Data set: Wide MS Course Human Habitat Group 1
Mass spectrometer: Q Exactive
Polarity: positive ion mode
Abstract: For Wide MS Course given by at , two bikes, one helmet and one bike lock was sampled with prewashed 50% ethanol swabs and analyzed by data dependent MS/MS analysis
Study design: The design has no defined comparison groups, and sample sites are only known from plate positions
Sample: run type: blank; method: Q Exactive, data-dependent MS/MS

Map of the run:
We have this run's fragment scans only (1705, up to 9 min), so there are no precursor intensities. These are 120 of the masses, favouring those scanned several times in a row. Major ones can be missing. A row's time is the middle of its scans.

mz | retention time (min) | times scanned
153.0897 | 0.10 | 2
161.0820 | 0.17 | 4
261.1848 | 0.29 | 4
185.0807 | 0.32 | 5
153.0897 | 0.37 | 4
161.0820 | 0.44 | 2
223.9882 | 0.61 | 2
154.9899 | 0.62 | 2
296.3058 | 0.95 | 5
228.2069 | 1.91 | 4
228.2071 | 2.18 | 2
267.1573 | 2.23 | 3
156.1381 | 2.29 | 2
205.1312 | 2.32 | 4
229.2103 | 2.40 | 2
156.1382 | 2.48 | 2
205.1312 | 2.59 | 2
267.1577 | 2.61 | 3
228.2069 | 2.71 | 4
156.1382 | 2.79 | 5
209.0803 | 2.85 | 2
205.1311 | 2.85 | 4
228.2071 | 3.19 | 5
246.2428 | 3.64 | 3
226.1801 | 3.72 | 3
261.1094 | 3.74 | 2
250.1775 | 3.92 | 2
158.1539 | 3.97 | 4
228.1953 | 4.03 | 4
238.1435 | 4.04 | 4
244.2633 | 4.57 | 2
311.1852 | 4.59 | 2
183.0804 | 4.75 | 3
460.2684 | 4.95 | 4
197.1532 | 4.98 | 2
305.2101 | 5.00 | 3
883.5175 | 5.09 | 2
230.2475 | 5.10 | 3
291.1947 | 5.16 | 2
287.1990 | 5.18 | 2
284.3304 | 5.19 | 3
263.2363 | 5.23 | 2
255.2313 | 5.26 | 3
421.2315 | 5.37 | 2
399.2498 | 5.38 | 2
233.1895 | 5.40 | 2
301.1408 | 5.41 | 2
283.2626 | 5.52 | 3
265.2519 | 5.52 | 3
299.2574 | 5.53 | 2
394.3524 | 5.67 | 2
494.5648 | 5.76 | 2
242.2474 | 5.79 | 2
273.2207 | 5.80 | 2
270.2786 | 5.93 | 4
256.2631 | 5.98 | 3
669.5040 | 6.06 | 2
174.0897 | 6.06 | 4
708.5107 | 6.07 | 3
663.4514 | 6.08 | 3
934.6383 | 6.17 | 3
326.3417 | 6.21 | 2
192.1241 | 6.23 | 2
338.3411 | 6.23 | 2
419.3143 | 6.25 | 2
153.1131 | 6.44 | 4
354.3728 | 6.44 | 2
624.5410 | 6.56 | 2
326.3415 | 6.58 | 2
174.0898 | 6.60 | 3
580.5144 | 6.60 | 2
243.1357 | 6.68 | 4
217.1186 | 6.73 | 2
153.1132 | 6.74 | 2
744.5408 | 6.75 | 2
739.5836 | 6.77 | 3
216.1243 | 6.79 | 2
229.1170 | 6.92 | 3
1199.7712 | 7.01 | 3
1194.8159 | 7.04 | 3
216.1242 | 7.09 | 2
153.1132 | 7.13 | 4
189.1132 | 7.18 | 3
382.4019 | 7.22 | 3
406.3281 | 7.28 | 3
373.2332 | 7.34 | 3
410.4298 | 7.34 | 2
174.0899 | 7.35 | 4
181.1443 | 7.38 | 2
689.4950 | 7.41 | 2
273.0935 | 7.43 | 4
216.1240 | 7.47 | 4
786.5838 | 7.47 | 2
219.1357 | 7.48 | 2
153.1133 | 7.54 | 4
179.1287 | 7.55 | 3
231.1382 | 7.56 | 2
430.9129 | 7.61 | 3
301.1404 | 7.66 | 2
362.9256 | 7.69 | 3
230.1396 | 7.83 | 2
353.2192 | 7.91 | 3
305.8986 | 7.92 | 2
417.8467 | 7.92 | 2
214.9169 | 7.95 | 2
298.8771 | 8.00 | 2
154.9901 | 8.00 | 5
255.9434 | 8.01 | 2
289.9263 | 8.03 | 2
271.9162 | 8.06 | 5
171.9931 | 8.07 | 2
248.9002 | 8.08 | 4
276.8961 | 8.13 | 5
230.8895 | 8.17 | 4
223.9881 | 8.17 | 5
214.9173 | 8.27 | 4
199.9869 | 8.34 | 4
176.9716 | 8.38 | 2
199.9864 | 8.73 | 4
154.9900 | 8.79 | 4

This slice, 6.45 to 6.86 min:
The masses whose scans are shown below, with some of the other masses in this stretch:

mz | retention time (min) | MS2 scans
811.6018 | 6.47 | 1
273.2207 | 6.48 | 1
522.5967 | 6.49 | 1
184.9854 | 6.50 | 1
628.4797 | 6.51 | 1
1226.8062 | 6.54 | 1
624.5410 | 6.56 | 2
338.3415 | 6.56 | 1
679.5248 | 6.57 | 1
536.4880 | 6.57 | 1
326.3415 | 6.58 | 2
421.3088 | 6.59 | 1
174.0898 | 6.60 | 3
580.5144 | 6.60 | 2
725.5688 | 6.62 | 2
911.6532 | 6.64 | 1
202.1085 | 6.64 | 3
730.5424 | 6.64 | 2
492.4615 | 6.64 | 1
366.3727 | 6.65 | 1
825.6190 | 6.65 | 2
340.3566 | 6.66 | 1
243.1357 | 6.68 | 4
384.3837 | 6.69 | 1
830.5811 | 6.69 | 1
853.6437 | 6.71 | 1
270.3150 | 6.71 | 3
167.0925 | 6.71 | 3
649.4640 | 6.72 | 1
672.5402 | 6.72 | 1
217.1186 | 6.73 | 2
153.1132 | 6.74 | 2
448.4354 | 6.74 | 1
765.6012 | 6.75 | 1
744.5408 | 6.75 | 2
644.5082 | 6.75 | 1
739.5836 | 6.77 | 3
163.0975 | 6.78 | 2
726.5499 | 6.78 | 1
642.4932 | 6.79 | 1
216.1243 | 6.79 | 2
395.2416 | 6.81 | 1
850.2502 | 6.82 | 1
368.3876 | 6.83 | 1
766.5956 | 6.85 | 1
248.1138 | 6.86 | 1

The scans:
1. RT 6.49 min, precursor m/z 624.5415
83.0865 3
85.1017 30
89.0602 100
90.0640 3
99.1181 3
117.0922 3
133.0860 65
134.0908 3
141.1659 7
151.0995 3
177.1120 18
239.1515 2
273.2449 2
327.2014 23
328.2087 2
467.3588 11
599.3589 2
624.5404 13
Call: Best ion formula, uncertain: C34H74NO8+. (p = 0.68).
Assigned peaks: 624.5404 C34H74NO8+ precursor; 467.3588 C24H51O8+ (loss of C10H23N); 327.2014 C14H31O8+; 85.1017 C6H13+
Structure candidates for C34H70O8 [M+NH4]+, most likely first: CCCCCCCCCCOCCOCCOCCOCCOCCOCCOCCOCCCCCCCCCC: 0.30; CC(C)CCCC(C)CCCC(C)CCCC(C)CCOCCOCCOCCOCCOCCOCCOCCO: 0.06; CCCCCCCCCCCCCCCCCCCCOCCOCCOCCOCCOCCOCCOCCO (in silico): 0.06; something else: 0.58

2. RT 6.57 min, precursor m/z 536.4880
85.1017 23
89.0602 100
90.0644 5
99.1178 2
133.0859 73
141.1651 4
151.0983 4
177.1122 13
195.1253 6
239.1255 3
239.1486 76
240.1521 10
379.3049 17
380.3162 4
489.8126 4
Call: C30H66NO6+; most likely C30H62O6 as [M+NH4]+. No structure assigned. (p = 0.79).
Assigned peaks: 239.1486 C10H23O6+; 85.1017 C6H13+
Structure candidates for C30H62O6 [M+NH4]+, most likely first: CCCCCCCCCCOCCOCCOCCOCCOCCOCCCCCCCCCC: 0.25; CCCCCCCCCCCCCCCCCCCCOCCOCCOCCOCCOCCO (in silico): 0.10; something else: 0.65

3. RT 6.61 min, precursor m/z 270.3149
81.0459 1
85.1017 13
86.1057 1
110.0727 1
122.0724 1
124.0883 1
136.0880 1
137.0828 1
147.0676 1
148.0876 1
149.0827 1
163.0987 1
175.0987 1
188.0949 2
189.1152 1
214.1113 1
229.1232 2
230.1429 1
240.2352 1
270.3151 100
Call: The ion is C18H40N+. (p = 1.00). Likely class: Organonitrogen compounds.
Assigned peaks: 270.3151 C18H40N+ precursor; 85.1017 C6H13+ (loss of C12H27N)

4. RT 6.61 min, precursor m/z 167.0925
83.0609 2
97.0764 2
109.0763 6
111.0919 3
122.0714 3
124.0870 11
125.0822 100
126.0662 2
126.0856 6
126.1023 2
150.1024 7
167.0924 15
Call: C7H11N4O+; most likely C7H10N4O as [M+H]+. No structure assigned. (p = 0.95). Likely class: Organonitrogen compounds.
Assigned peaks: 167.0924 C7H11N4O+ precursor; 125.0822 C5H9N4+ (loss of C2H2O); 124.0870 C6H10N3+ (loss of HNCO); 109.0763 C6H9N2+ (loss of CH2N2O)
Structure candidates for C7H10N4O [M+H]+, most likely first: CC(=O)Nc1nc(C)nc(C)n1 (in silico): 0.06; CC(=O)Nc1nnc(C)c(C)n1 (in silico): 0.05; N-[6-(methylamino)pyrimidin-4-yl]acetamide, CNc1cc(NC(C)=O)ncn1: 0.04; something else: 0.85

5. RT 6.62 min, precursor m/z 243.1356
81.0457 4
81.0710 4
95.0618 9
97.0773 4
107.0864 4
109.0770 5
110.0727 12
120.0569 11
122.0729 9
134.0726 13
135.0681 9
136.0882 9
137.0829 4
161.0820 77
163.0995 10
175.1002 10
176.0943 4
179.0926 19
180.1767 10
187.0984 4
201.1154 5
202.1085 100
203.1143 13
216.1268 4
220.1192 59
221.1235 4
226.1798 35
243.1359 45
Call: The ion is C12H15N6+. Another ion of the same compound would help confirm this. (p = 0.92).
Assigned peaks: 243.1359 C12H15N6+ precursor; 202.1085 C10H12N5+ (loss of C2H3N); 187.0984 C10H11N4+ (loss of C2H4N2); 176.0943 C8H10N5+ (loss of C4H5N); 161.0820 C8H9N4+ (loss of C4H6N2); 137.0829 C6H9N4+ (loss of C6H6N2); 136.0882 C7H10N3+ (loss of C5H5N3); 109.0770 C6H9N2+ (loss of C6H6N4); 81.0710 C6H9+ (loss of C6H6N6)

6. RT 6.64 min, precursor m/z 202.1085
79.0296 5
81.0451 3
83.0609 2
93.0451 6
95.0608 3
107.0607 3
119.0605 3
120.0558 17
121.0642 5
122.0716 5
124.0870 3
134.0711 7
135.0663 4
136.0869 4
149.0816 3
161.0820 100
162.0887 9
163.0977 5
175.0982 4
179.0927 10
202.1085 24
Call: The ion is C10H12N5+. (p = 0.99).
Assigned peaks: 202.1085 C10H12N5+ precursor; 163.0977 C8H11N4+ (loss of C2HN); 161.0820 C8H9N4+ (loss of C2H3N); 136.0869 C7H10N3+ (loss of C3H2N2); 135.0663 C6H7N4+ (loss of C4H5N); 134.0711 C7H8N3+ (loss of C3H4N2); 122.0716 C6H8N3+ (loss of C4H4N2); 120.0558 C6H6N3+ (loss of C4H6N2); 93.0451 C5H5N2+ (loss of C5H7N3); 79.0296 C4H3N2+ (loss of C6H9N3)

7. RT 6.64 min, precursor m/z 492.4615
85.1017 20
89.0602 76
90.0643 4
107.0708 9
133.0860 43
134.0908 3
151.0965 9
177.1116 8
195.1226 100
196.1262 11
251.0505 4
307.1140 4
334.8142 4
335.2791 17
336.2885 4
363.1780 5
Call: Best ion formula, uncertain: C28H62NO5+. (p = 0.68). Likely class: Organooxygen compounds.
Assigned peaks: 335.2791 C18H39O5+ (loss of C10H23N); 195.1226 C8H19O5+; 151.0965 C6H15O4+; 107.0708 C4H11O3+; 85.1017 C6H13+
Structure candidates for C28H58O5 [M+NH4]+, most likely first: 1-[2-[2-[2-(2-decoxyethoxy)ethoxy]ethoxy]ethoxy]decane, CCCCCCCCCCOCCOCCOCCOCCOCCCCCCCCCC: 0.27; something else: 0.73

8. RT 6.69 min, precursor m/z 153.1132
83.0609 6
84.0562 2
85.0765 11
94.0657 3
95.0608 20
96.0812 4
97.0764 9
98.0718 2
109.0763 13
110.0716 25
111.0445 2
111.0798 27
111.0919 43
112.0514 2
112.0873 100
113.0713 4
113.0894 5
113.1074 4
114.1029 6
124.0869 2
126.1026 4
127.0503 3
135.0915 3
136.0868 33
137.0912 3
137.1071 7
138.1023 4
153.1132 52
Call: The ion is C7H13N4+. (p = 1.00).
Assigned peaks: 153.1132 C7H13N4+ precursor; 136.0868 C7H10N3+ (loss of NH3); 114.1029 C5H12N3+ (loss of C2HN); 112.0873 C5H10N3+ (loss of C2H3N); 111.0919 C6H11N2+ (loss of CH2N2); 110.0716 C5H8N3+ (loss of C2H5N); 109.0763 C6H9N2+ (loss of CH4N2); 97.0764 C5H9N2+ (loss of C2H4N2); 95.0608 C5H7N2+ (loss of C2H6N2); 85.0765 C4H9N2+ (loss of C3H4N2); 83.0609 C4H7N2+ (loss of C3H6N2)

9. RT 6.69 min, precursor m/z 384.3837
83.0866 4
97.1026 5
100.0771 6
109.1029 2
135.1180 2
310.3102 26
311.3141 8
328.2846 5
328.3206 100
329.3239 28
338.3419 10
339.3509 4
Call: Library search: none. Ranked ion formulas (unconfirmed): C24H50NO2+ 0.41.

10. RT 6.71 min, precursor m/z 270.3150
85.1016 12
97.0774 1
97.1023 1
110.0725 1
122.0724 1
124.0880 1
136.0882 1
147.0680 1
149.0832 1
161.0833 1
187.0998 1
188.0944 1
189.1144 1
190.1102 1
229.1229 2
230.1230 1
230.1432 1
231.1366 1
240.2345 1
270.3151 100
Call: The ion is C18H40N+. (p = 1.00). Likely class: Organonitrogen compounds.
Assigned peaks: 270.3151 C18H40N+ precursor; 97.1023 C7H13+; 85.1016 C6H13+ (loss of C12H27N)

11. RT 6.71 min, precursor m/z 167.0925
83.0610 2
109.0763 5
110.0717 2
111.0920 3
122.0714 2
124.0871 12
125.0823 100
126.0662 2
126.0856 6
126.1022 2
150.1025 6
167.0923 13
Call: C7H11N4O+; most likely C7H10N4O as [M+H]+. No structure assigned. (p = 0.95). Likely class: Organonitrogen compounds.
Assigned peaks: 167.0923 C7H11N4O+ precursor; 125.0823 C5H9N4+ (loss of C2H2O); 124.0871 C6H10N3+ (loss of HNCO); 109.0763 C6H9N2+ (loss of CH2N2O)
Structure candidates for C7H10N4O [M+H]+, most likely first: CC(=O)Nc1nc(C)nc(C)n1 (in silico): 0.06; CC(=O)Nc1nnc(C)c(C)n1 (in silico): 0.05; N-[6-(methylamino)pyrimidin-4-yl]acetamide, CNc1cc(NC(C)=O)ncn1: 0.04; something else: 0.85

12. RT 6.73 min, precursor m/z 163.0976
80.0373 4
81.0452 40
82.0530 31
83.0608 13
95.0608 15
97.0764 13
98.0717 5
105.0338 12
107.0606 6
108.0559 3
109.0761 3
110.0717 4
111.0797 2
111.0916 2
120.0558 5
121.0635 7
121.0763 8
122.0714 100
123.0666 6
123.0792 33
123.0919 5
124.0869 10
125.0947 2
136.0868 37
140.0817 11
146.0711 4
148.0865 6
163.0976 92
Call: The ion is C8H11N4+. (p = 1.00).
Assigned peaks: 163.0976 C8H11N4+ precursor; 146.0711 C8H8N3+ (loss of NH3); 136.0868 C7H10N3+ (loss of HCN); 124.0869 C6H10N3+ (loss of C2HN); 123.0919 C7H11N2+ (loss of CN2); 123.0792 C6H9N3+•; 123.0666 C5H7N4+ (loss of C3H4); 122.0714 C6H8N3+ (loss of C2H3N); 121.0763 C7H9N2+ (loss of CH2N2); 120.0558 C6H6N3+ (loss of C2H5N); 107.0606 C6H7N2+ (loss of C2H4N2); 98.0717 C4H8N3+ (loss of C4H3N); 97.0764 C5H9N2+ (loss of C3H2N2); 95.0608 C5H7N2+ (loss of C3H4N2); 83.0608 C4H7N2+ (loss of C4H4N2); 81.0452 C4H5N2+ (loss of C4H6N2)

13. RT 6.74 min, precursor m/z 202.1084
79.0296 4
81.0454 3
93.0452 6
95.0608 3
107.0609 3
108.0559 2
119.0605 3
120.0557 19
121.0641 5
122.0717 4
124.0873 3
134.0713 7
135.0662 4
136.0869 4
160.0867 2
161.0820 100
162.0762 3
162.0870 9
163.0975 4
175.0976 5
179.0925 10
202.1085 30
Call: The ion is C10H12N5+. (p = 0.99).
Assigned peaks: 202.1085 C10H12N5+ precursor; 175.0976 C9H11N4+ (loss of HCN); 163.0975 C8H11N4+ (loss of C2HN); 161.0820 C8H9N4+ (loss of C2H3N); 136.0869 C7H10N3+ (loss of C3H2N2); 134.0713 C7H8N3+ (loss of C3H4N2); 122.0717 C6H8N3+ (loss of C4H4N2); 120.0557 C6H6N3+ (loss of C4H6N2); 93.0452 C5H5N2+ (loss of C5H7N3); 79.0296 C4H3N2+ (loss of C6H9N3)

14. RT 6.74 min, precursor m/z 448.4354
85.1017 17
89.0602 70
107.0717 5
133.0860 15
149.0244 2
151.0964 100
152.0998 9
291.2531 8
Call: C26H58NO4+; most likely C26H54O4 as [M+NH4]+. No structure assigned. (p = 0.90). Likely class: Organooxygen compounds.
Assigned peaks: 291.2531 C16H35O4+ (loss of C10H23N); 151.0964 C6H15O4+; 85.1017 C6H13+

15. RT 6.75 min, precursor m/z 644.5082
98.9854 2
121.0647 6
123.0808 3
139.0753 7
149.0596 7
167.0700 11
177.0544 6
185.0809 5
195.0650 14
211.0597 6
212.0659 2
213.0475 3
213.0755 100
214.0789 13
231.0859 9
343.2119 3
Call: C36H70NO8+; most likely C36H66O8 as [M+NH4]+. No structure assigned. (p = 0.77).
Assigned peaks: 231.0859 C10H15O6+; 213.0755 C10H13O5+; 211.0597 C10H11O5+; 195.0650 C10H11O4+; 185.0809 C9H13O4+; 177.0544 C10H9O3+; 167.0700 C9H11O3+; 149.0596 C9H9O2+; 139.0753 C8H11O2+; 121.0647 C8H9O+

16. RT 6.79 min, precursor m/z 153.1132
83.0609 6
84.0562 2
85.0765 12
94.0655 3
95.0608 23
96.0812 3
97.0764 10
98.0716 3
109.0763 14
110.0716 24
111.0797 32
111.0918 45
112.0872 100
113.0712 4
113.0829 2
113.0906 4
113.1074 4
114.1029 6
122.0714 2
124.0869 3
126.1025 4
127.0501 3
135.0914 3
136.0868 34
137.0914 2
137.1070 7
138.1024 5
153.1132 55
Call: The ion is C7H13N4+. (p = 1.00).
Assigned peaks: 153.1132 C7H13N4+ precursor; 136.0868 C7H10N3+ (loss of NH3); 114.1029 C5H12N3+ (loss of C2HN); 112.0872 C5H10N3+ (loss of C2H3N); 111.0918 C6H11N2+ (loss of CH2N2); 110.0716 C5H8N3+ (loss of C2H5N); 109.0763 C6H9N2+ (loss of CH4N2); 97.0764 C5H9N2+ (loss of C2H4N2); 95.0608 C5H7N2+ (loss of C2H6N2); 85.0765 C4H9N2+ (loss of C3H4N2); 83.0609 C4H7N2+ (loss of C3H6N2)

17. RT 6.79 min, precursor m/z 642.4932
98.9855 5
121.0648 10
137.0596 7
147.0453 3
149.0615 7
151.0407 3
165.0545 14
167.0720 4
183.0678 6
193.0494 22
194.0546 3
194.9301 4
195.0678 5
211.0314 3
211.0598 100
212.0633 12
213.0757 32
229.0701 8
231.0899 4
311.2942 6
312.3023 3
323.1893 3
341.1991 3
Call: [M+NH4]+ of C36H64O8; a weak lead is 4,6-bis(tridecoxycarbonyl)cyclohexane-1,3-dicarboxylic acid, CCCCCCCCCCCCCOC(=O)C1CC(C(=O)OCCCCCCCCCCCCC)C(C(=O)O)CC1C(=O)O or something close to it. (p = 0.50). Likely class: Carboxylic acids and derivatives.
Assigned peaks: 311.2942 C20H39O2+; 213.0757 C10H13O5+; 211.0598 C10H11O5+; 193.0494 C10H9O4+; 165.0545 C9H9O3+; 137.0596 C8H9O2+; 121.0648 C8H9O+

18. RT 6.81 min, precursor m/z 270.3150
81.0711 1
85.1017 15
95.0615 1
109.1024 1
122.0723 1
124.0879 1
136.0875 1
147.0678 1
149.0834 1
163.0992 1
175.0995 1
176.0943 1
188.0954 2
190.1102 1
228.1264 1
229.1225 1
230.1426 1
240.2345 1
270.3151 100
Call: The ion is C18H40N+. (p = 1.00). Likely class: Organonitrogen compounds.
Assigned peaks: 270.3151 C18H40N+ precursor; 85.1017 C6H13+ (loss of C12H27N)

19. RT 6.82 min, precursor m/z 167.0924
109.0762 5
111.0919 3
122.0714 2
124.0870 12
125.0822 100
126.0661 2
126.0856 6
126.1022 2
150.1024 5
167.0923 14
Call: The ion is C7H11N4O+. (p = 0.98).
Assigned peaks: 167.0923 C7H11N4O+ precursor; 125.0822 C5H9N4+ (loss of C2H2O); 124.0870 C6H10N3+ (loss of HNCO); 109.0762 C6H9N2+ (loss of CH2N2O)

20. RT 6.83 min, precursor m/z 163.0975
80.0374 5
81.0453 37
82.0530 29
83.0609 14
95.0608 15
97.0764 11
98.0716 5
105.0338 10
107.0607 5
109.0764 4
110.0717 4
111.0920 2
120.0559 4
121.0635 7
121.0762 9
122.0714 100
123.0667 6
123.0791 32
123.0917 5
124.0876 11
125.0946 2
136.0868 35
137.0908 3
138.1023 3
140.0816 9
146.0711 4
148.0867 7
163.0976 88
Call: The ion is C8H11N4+. (p = 1.00).
Assigned peaks: 163.0976 C8H11N4+ precursor; 146.0711 C8H8N3+ (loss of NH3); 136.0868 C7H10N3+ (loss of HCN); 124.0876 C6H10N3+ (loss of C2HN); 123.0917 C7H11N2+ (loss of CN2); 123.0791 C6H9N3+•; 123.0667 C5H7N4+ (loss of C3H4); 122.0714 C6H8N3+ (loss of C2H3N); 121.0762 C7H9N2+ (loss of CH2N2); 120.0559 C6H6N3+ (loss of C2H5N); 107.0607 C6H7N2+ (loss of C2H4N2); 98.0716 C4H8N3+ (loss of C4H3N); 97.0764 C5H9N2+ (loss of C3H2N2); 95.0608 C5H7N2+ (loss of C3H4N2); 83.0609 C4H7N2+ (loss of C4H4N2); 81.0453 C4H5N2+ (loss of C4H6N2)

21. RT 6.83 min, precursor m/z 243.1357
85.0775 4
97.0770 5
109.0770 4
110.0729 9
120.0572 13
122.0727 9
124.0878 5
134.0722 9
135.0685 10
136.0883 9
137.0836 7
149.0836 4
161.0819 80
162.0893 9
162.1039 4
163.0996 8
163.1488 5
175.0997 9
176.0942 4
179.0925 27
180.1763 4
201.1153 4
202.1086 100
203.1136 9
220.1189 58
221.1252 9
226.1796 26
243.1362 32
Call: The ion is C12H15N6+. Another ion of the same compound would help confirm this. (p = 0.95).
Assigned peaks: 243.1362 C12H15N6+ precursor; 202.1086 C10H12N5+ (loss of C2H3N); 176.0942 C8H10N5+ (loss of C4H5N); 161.0819 C8H9N4+ (loss of C4H6N2); 134.0722 C7H8N3+ (loss of C5H7N3); 124.0878 C6H10N3+ (loss of C6H5N3); 109.0770 C6H9N2+ (loss of C6H6N4); 97.0770 C5H9N2+ (loss of C7H6N4)

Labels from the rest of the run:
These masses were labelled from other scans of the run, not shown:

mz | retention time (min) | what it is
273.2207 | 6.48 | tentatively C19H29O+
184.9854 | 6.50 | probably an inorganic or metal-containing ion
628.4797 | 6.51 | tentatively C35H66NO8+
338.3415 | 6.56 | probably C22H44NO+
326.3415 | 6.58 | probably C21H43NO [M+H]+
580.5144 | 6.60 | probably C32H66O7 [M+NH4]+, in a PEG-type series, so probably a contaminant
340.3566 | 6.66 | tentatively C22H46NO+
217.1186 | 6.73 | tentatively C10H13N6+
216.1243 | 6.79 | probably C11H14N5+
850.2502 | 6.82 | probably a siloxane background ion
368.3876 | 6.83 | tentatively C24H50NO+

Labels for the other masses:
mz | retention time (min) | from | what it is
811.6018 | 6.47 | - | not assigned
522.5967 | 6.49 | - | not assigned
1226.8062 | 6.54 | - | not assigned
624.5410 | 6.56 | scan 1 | tentatively C34H74NO8+, in a PEG-type series, so probably a contaminant
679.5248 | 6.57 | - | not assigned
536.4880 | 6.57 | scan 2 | probably C30H62O6 [M+NH4]+, in a PEG-type series, so probably a contaminant
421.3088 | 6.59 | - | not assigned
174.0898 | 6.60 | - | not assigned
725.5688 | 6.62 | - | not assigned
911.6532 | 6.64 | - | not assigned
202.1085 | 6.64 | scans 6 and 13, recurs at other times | C10H12N5+ (perhaps background, or a peak's tail)
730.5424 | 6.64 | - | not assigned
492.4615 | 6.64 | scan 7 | tentatively C28H62NO5+, in a PEG-type series, so probably a contaminant
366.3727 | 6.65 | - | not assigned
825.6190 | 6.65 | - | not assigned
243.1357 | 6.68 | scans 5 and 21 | probably C12H15N6+
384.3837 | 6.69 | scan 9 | not assigned
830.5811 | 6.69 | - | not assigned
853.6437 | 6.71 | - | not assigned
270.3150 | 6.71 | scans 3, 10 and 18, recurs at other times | C18H40N+ (perhaps background, or a peak's tail)
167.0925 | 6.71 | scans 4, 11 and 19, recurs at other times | probably C7H10N4O [M+H]+ (perhaps background, or a peak's tail)
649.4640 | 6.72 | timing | probably [M+Na]+ of the molecule that gives 644.5082 (C36H66O8)
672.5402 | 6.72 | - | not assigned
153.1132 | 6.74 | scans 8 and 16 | C7H13N4+
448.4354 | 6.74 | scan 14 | probably C26H54O4 [M+NH4]+, in a PEG-type series, so probably a contaminant
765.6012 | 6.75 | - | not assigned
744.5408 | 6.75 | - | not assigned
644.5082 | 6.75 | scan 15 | probably C36H66O8 [M+NH4]+
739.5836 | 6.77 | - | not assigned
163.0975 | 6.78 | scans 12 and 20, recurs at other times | C8H11N4+ (perhaps background, or a peak's tail)
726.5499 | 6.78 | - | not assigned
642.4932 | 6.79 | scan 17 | tentatively 4,6-bis(tridecoxycarbonyl)cyclohexane-1,3-dicarboxylic acid or an isomer, C36H64O8 [M+NH4]+, usually a lab contaminant
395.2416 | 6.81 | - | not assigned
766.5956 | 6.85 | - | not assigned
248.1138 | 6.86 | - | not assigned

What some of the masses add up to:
- At 6.75 min, 2 masses probably come from one molecule, C36H66O8: 644.5082 [M+NH4]+ and 649.4640 [M+Na]+.